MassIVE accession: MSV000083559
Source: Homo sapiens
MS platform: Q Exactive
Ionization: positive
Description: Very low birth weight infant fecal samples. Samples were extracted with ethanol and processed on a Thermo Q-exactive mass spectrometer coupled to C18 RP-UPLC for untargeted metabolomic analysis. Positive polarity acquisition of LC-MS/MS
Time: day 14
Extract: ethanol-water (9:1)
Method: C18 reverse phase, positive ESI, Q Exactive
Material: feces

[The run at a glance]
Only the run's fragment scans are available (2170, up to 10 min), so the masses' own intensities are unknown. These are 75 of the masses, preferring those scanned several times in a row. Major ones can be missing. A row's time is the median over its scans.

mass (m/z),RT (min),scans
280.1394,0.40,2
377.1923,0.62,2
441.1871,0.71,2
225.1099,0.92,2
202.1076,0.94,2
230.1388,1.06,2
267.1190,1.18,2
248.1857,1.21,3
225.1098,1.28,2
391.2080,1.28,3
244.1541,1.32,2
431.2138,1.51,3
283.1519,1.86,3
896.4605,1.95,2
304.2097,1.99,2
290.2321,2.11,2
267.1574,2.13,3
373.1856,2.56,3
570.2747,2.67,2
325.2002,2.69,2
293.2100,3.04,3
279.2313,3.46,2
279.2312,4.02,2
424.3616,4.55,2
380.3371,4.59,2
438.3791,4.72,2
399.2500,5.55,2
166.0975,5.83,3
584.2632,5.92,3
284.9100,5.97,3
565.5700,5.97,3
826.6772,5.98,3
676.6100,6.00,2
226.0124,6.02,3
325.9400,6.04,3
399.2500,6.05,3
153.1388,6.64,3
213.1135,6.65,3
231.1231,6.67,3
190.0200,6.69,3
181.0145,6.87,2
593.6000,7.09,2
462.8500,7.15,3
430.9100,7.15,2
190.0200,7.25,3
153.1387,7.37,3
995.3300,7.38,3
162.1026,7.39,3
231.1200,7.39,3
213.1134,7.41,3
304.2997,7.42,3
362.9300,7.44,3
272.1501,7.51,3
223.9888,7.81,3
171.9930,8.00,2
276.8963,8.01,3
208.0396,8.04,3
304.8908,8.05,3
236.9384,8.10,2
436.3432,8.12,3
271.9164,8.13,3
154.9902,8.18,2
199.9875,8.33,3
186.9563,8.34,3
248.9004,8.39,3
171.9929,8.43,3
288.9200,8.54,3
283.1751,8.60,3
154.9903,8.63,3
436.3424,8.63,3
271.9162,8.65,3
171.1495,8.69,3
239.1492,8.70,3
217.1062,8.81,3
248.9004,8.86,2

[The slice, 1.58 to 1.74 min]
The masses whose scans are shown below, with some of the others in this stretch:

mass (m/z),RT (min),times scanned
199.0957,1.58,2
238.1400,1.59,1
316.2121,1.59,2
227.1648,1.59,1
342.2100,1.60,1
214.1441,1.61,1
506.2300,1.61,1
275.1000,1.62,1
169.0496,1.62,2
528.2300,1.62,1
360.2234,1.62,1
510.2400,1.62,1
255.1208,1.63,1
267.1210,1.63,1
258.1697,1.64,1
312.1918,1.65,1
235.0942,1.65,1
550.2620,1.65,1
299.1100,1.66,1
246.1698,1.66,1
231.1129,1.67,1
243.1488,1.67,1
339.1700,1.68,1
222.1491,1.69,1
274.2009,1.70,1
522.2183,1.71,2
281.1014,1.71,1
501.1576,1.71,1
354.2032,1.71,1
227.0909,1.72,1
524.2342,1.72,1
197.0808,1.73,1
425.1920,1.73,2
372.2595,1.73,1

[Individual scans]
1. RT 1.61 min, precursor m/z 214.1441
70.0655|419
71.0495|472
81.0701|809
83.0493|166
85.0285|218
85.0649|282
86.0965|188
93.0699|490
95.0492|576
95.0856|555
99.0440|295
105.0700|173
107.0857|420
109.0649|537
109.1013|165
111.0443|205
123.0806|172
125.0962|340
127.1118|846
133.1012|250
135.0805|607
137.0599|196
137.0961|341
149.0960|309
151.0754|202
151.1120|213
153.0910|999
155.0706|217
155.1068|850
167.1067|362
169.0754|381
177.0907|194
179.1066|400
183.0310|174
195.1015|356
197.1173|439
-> Ion formula C11H20NO3+; adduct and structure open.
Fragment ions:
71.0495 C4H7O+
81.0701 C6H9+
83.0493 C5H7O+
85.0285 C4H5O2+
85.0649 C5H9O+
93.0699 C7H9+
95.0492 C6H7O+
95.0856 C7H11+
99.0440 C5H7O2+
105.0700 C8H9+
107.0857 C8H11+
109.0649 C7H9O+
109.1013 C8H13+
111.0443 C6H7O2+
123.0806 C8H11O+ loss of C3H9NO2
125.0962 C8H13O+ loss of C3H7NO2
127.1118 C8H15O+ loss of C3H5NO2
133.1012 C10H13+
135.0805 C9H11O+
137.0599 C8H9O2+
137.0961 C9H13O+ loss of C2H7NO2
149.0960 C10H13O+
151.0754 C9H11O2+
151.1120 C10H15O+ loss of CH5NO2
153.0910 C9H13O2+ loss of C2H7NO
155.0706 C8H11O3+ loss of C3H9N
155.1068 C9H15O2+ loss of C2H5NO
167.1067 C10H15O2+ loss of CH5NO
179.1066 C11H15O2+ loss of H2O + NH3
197.1173 C11H17O3+ loss of NH3

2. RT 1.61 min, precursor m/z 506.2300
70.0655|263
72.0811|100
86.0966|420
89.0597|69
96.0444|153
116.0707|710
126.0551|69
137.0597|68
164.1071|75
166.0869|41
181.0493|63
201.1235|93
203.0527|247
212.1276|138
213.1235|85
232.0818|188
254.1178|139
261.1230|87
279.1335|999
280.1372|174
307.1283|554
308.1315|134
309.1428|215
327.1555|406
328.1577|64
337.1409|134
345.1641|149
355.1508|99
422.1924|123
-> Small ions: 116.0707 C5H10NO2+, 89.0597 C4H9O2+, 86.0966 C5H12N+, 72.0811 C4H10N+, 70.0655 C4H8N+. Often a marker: 86.0966 (leucine or isoleucine immonium), 70.0655 (proline immonium); isomers are possible. No confident formula. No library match.

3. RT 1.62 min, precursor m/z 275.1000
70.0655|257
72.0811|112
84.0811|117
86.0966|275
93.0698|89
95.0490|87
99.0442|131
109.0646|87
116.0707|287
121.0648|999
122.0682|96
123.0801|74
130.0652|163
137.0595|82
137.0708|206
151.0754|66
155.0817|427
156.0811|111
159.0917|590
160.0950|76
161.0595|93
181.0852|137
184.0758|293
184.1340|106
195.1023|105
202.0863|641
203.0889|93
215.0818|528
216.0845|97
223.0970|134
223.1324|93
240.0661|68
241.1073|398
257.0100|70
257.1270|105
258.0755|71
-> Small ions: 159.0917 C10H11N2+, 130.0652 C9H8N+, 116.0707 C5H10NO2+, 93.0698 C7H9+, 86.0966 C5H12N+, 84.0811 C5H10N+, 72.0811 C4H10N+, 70.0655 C4H8N+. Often a marker: 159.0917 (tryptophan immonium), 130.0652 (indole methylene), 70.0655 (proline immonium); isomers are possible. No confident formula. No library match.

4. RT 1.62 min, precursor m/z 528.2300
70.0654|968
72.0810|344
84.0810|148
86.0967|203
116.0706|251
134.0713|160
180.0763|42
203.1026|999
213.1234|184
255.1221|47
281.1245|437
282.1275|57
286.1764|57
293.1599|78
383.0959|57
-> C22H34N5O10+; most likely C22H33N5O10 as [M+H]+. No structure assigned.
Possible structures for C22H33N5O10 [M+H]+ (probability):
CC(C)C(NC(=O)C(CC(=O)O)NC(=O)C1CCC(=O)N1)C(=O)N1CCCC1C(=O)NC(CO)C(=O)O (in silico) (15%)
other (85%)
Fragment ions:
70.0654 C4H8N+
72.0810 C4H10N+
84.0810 C5H10N+
86.0967 C5H12N+
116.0706 C5H10NO2+
134.0713 C7H8N3+
180.0763 C8H10N3O2+
203.1026 C8H15N2O4+
213.1234 C10H17N2O3+
255.1221 C13H19O5+
286.1764 C13H24N3O4+

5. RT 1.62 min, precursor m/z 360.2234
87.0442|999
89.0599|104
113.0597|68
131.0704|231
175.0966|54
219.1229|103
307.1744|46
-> Tentative composition C14H34NO9+.
Fragment ions:
87.0442 C4H7O2+
89.0599 C4H9O2+
113.0597 C6H9O2+
131.0704 C6H11O3+
175.0966 C8H15O4+
307.1744 C14H27O7+ loss of 2 H2O + NH3

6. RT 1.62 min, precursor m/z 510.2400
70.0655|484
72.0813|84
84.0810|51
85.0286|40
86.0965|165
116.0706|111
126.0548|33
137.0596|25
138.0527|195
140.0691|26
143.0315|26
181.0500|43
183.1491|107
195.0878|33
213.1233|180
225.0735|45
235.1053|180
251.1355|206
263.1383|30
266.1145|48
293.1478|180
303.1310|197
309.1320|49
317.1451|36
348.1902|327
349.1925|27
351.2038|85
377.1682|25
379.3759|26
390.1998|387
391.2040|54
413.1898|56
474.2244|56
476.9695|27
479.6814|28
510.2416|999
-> Tentative composition C22H37N3NaO9+. Another ion of the same compound would help confirm this.
Fragment ions:
70.0655 C4H8N+
72.0813 C4H10N+
84.0810 C5H10N+
85.0286 C4H5O2+
86.0965 C5H12N+
116.0706 C5H10NO2+
126.0548 C6H8NO2+
137.0596 C8H9O2+
138.0527 C5H9NNaO2+
140.0691 C5H11NNaO2+
143.0315 C4H8NaO4+
181.0500 C9H9O4+
183.1491 C10H19N2O+
213.1233 C10H17N2O3+
225.0735 C9H14NaO5+
235.1053 C10H16N2NaO3+
251.1355 C11H20N2NaO3+
293.1478 C13H22N2NaO4+
303.1310 C14H20N2NaO4+
348.1902 C16H27N3NaO4+
377.1682 C17H26N2NaO6+
390.1998 C18H29N3NaO5+
510.2416 C22H37N3NaO9+ (precursor)

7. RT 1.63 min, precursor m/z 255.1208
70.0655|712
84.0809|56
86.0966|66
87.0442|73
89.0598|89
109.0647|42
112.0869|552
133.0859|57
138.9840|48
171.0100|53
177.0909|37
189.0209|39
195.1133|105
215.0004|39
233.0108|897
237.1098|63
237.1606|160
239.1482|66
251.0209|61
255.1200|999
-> Small ions: 89.0598 C4H9O2+, 87.0442 C4H7O2+, 86.0966 C5H12N+, 84.0809 C5H10N+, 70.0655 C4H8N+. Often a marker: 70.0655 (proline immonium); isomers are possible. No confident formula. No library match.

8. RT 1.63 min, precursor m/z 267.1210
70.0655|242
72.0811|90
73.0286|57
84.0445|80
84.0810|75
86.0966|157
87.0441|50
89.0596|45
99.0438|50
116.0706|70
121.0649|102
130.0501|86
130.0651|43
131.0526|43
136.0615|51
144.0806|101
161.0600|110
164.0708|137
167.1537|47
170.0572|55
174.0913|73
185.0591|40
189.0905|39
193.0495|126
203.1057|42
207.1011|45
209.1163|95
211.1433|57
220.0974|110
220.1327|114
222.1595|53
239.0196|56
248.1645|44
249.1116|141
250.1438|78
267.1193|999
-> Losses from the precursor: H2O to 249.1116, C2H4O2 to 207.1011, CH2O2 + H2O to 203.1057. Small ions: 144.0806 C10H10N+, 130.0651 C9H8N+, 130.0501 C5H8NO3+, 116.0706 C5H10NO2+, 89.0596 C4H9O2+, 87.0441 C4H7O2+, 86.0966 C5H12N+, 84.0810 C5H10N+, 84.0445 C4H6NO+, 73.0286 C3H5O2+, 72.0811 C4H10N+, 70.0655 C4H8N+. Often a marker: 130.0651 (indole methylene), 89.0596 (polyethylene glycol unit), 84.0810 (lysine or pipecolate immonium); isomers are possible. No confident formula. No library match.

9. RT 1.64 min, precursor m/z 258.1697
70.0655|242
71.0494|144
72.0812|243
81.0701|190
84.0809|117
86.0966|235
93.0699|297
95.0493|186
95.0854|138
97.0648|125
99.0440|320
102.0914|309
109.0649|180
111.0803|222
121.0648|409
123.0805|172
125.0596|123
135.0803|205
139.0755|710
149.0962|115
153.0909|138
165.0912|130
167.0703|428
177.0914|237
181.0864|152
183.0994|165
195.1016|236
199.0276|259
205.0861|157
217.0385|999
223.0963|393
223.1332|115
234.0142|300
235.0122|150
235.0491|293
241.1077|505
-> Ion formula C13H24NO4+; adduct and structure open.
Fragment ions:
71.0494 C4H7O+
81.0701 C6H9+
93.0699 C7H9+
95.0493 C6H7O+
95.0854 C7H11+
97.0648 C6H9O+
99.0440 C5H7O2+
109.0649 C7H9O+
111.0803 C7H11O+
121.0648 C8H9O+
123.0805 C8H11O+
125.0596 C7H9O2+
135.0803 C9H11O+
139.0755 C8H11O2+
149.0962 C10H13O+
153.0909 C9H13O2+
165.0912 C10H13O2+
177.0914 C11H13O2+
181.0864 C10H13O3+
195.1016 C11H15O3+
223.1332 C13H19O3+ loss of H2O + NH3

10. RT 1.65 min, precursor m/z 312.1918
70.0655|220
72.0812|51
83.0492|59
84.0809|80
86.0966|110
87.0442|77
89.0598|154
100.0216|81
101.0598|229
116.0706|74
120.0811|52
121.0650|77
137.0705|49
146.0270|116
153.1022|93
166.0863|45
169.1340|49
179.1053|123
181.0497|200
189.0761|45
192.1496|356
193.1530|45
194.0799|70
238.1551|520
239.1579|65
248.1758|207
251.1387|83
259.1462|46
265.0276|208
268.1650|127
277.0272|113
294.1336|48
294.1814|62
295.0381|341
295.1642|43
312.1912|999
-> C15H26N3O4+; most likely C15H25N3O4 as [M+H]+. No structure assigned.
Fragment ions:
70.0655 C4H8N+
72.0812 C4H10N+
83.0492 C5H7O+
84.0809 C5H10N+
86.0966 C5H12N+
87.0442 C4H7O2+
101.0598 C5H9O2+
116.0706 C5H10NO2+
120.0811 C8H10N+
121.0650 C8H9O+
137.0705 C7H9N2O+
153.1022 C8H13N2O+
166.0863 C9H12NO2+
169.1340 C9H17N2O+
179.1053 C9H13N3O+•
181.0497 C9H9O4+
192.1496 C11H18N3+
238.1551 C12H20N3O2+ loss of C3H6O2
248.1758 C14H22N3O+ loss of CH2O2 + H2O
251.1387 C13H19N2O3+ loss of C2H7NO
268.1650 C13H22N3O3+ loss of C2H4O
294.1814 C15H24N3O3+ loss of H2O
295.1642 C15H23N2O4+ loss of NH3
312.1912 C15H26N3O4+ (precursor)

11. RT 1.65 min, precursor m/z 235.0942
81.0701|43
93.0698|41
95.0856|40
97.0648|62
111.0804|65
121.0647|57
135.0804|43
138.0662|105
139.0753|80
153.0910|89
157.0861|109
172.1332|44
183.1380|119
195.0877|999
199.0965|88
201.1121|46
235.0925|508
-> No confident formula. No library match.

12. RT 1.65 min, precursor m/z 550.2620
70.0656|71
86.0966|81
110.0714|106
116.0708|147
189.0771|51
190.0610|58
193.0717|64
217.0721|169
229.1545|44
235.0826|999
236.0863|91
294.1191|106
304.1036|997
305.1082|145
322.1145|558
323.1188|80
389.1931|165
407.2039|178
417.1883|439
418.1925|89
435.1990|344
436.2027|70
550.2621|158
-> C24H36N7O8+; most likely C24H35N7O8 as [M+H]+. No structure assigned.
Fragment ions:
70.0656 C4H8N+
86.0966 C5H12N+
110.0714 C5H8N3+
116.0708 C5H10NO2+
189.0771 C9H9N4O+
190.0610 C9H8N3O2+
229.1545 C11H21N2O3+
322.1145 C13H16N5O5+
407.2039 C18H27N6O5+
417.1883 C19H25N6O5+
435.1990 C19H27N6O6+
550.2621 C24H36N7O8+ (precursor)

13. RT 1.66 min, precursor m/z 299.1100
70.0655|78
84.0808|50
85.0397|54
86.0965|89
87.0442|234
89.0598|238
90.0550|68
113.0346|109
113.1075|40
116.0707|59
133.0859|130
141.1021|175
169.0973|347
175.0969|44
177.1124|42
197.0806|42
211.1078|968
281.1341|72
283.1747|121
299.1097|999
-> Tentative composition C12H20NaO7+. Another ion of the same compound would help confirm this.

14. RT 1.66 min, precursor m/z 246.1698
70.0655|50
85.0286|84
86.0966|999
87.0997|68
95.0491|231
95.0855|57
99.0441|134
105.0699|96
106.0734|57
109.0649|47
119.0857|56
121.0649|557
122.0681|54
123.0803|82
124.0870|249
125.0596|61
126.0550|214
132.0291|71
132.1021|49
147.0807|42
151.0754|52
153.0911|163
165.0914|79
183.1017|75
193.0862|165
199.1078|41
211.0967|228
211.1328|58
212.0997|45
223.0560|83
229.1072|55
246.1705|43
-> Ion formula C12H24NO4+; adduct and structure open.
Fragment ions:
70.0655 C4H8N+
85.0286 C4H5O2+
86.0966 C5H12N+
95.0491 C6H7O+
95.0855 C7H11+
99.0441 C5H7O2+
105.0699 C8H9+
109.0649 C7H9O+
119.0857 C9H11+
121.0649 C8H9O+
123.0803 C8H11O+
125.0596 C7H9O2+
126.0550 C6H8NO2+
132.0291 C4H6NO4+
132.1021 C6H14NO2+
147.0807 C10H11O+
151.0754 C9H11O2+
153.0911 C9H13O2+
165.0914 C10H13O2+
183.1017 C10H15O3+
211.1328 C12H19O3+ loss of H2O + NH3
246.1705 C12H24NO4+ (precursor)

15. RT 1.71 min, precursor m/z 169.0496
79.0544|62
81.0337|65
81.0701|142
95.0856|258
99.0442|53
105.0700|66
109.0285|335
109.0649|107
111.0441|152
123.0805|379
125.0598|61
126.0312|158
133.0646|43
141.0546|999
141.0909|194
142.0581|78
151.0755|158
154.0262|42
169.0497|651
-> C8H9O4+; most likely C8H8O4 as [M+H]+. No structure assigned.
Possible structures for C8H8O4 [M+H]+ (probability):
2,6-Dimethoxyquinone, COC1=CC(=O)C=C(OC)C1=O (18%)
2,5-Dimethoxy-1,4-benzoquinone, COC1=CC(=O)C(OC)=CC1=O (14%)
4,5-dimethoxycyclohexa-3,5-diene-1,2-dione, COC1=CC(=O)C(=O)C=C1OC (5%)
3,5-dimethoxycyclohexa-3,5-diene-1,2-dione, COC1=CC(=O)C(=O)C(OC)=C1 (4%)
other (59%)
Fragment ions:
79.0544 C6H7+ loss of C2H2O4
81.0337 C5H5O+ loss of C3H4O3
81.0701 C6H9+ loss of C2O4
99.0442 C5H7O2+ loss of C3H2O2
109.0285 C6H5O2+ loss of C2H4O2
111.0441 C6H7O2+ loss of C2H2O2
125.0598 C7H9O2+ loss of CO2
126.0312 C6H6O3+•
141.0546 C7H9O3+ loss of CO
169.0497 C8H9O4+ (precursor)

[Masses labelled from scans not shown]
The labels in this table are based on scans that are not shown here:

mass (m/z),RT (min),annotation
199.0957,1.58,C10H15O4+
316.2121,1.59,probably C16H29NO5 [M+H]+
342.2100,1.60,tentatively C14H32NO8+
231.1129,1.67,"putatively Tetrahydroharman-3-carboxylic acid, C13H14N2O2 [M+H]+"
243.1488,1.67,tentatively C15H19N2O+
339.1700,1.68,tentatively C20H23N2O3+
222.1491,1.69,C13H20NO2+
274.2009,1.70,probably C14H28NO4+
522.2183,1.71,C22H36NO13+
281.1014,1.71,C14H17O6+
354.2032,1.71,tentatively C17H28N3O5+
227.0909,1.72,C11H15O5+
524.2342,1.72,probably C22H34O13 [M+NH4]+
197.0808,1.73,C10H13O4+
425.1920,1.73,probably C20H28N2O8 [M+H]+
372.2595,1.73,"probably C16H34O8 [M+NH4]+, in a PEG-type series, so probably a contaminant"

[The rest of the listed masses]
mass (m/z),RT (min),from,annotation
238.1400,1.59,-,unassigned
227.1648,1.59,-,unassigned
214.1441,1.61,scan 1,C11H20NO3+
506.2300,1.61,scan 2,unassigned
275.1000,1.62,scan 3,unassigned
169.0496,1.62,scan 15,probably C8H8O4 [M+H]+
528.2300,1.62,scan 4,probably C22H33N5O10 [M+H]+
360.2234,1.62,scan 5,tentatively C14H34NO9+
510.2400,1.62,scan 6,tentatively C22H37N3NaO9+
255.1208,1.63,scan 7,unassigned
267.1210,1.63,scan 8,unassigned
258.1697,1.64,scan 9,C13H24NO4+
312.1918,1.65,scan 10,probably C15H25N3O4 [M+H]+
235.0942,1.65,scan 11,unassigned
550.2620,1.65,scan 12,probably C24H35N7O8 [M+H]+
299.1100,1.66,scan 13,tentatively C12H20NaO7+
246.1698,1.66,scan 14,C12H24NO4+
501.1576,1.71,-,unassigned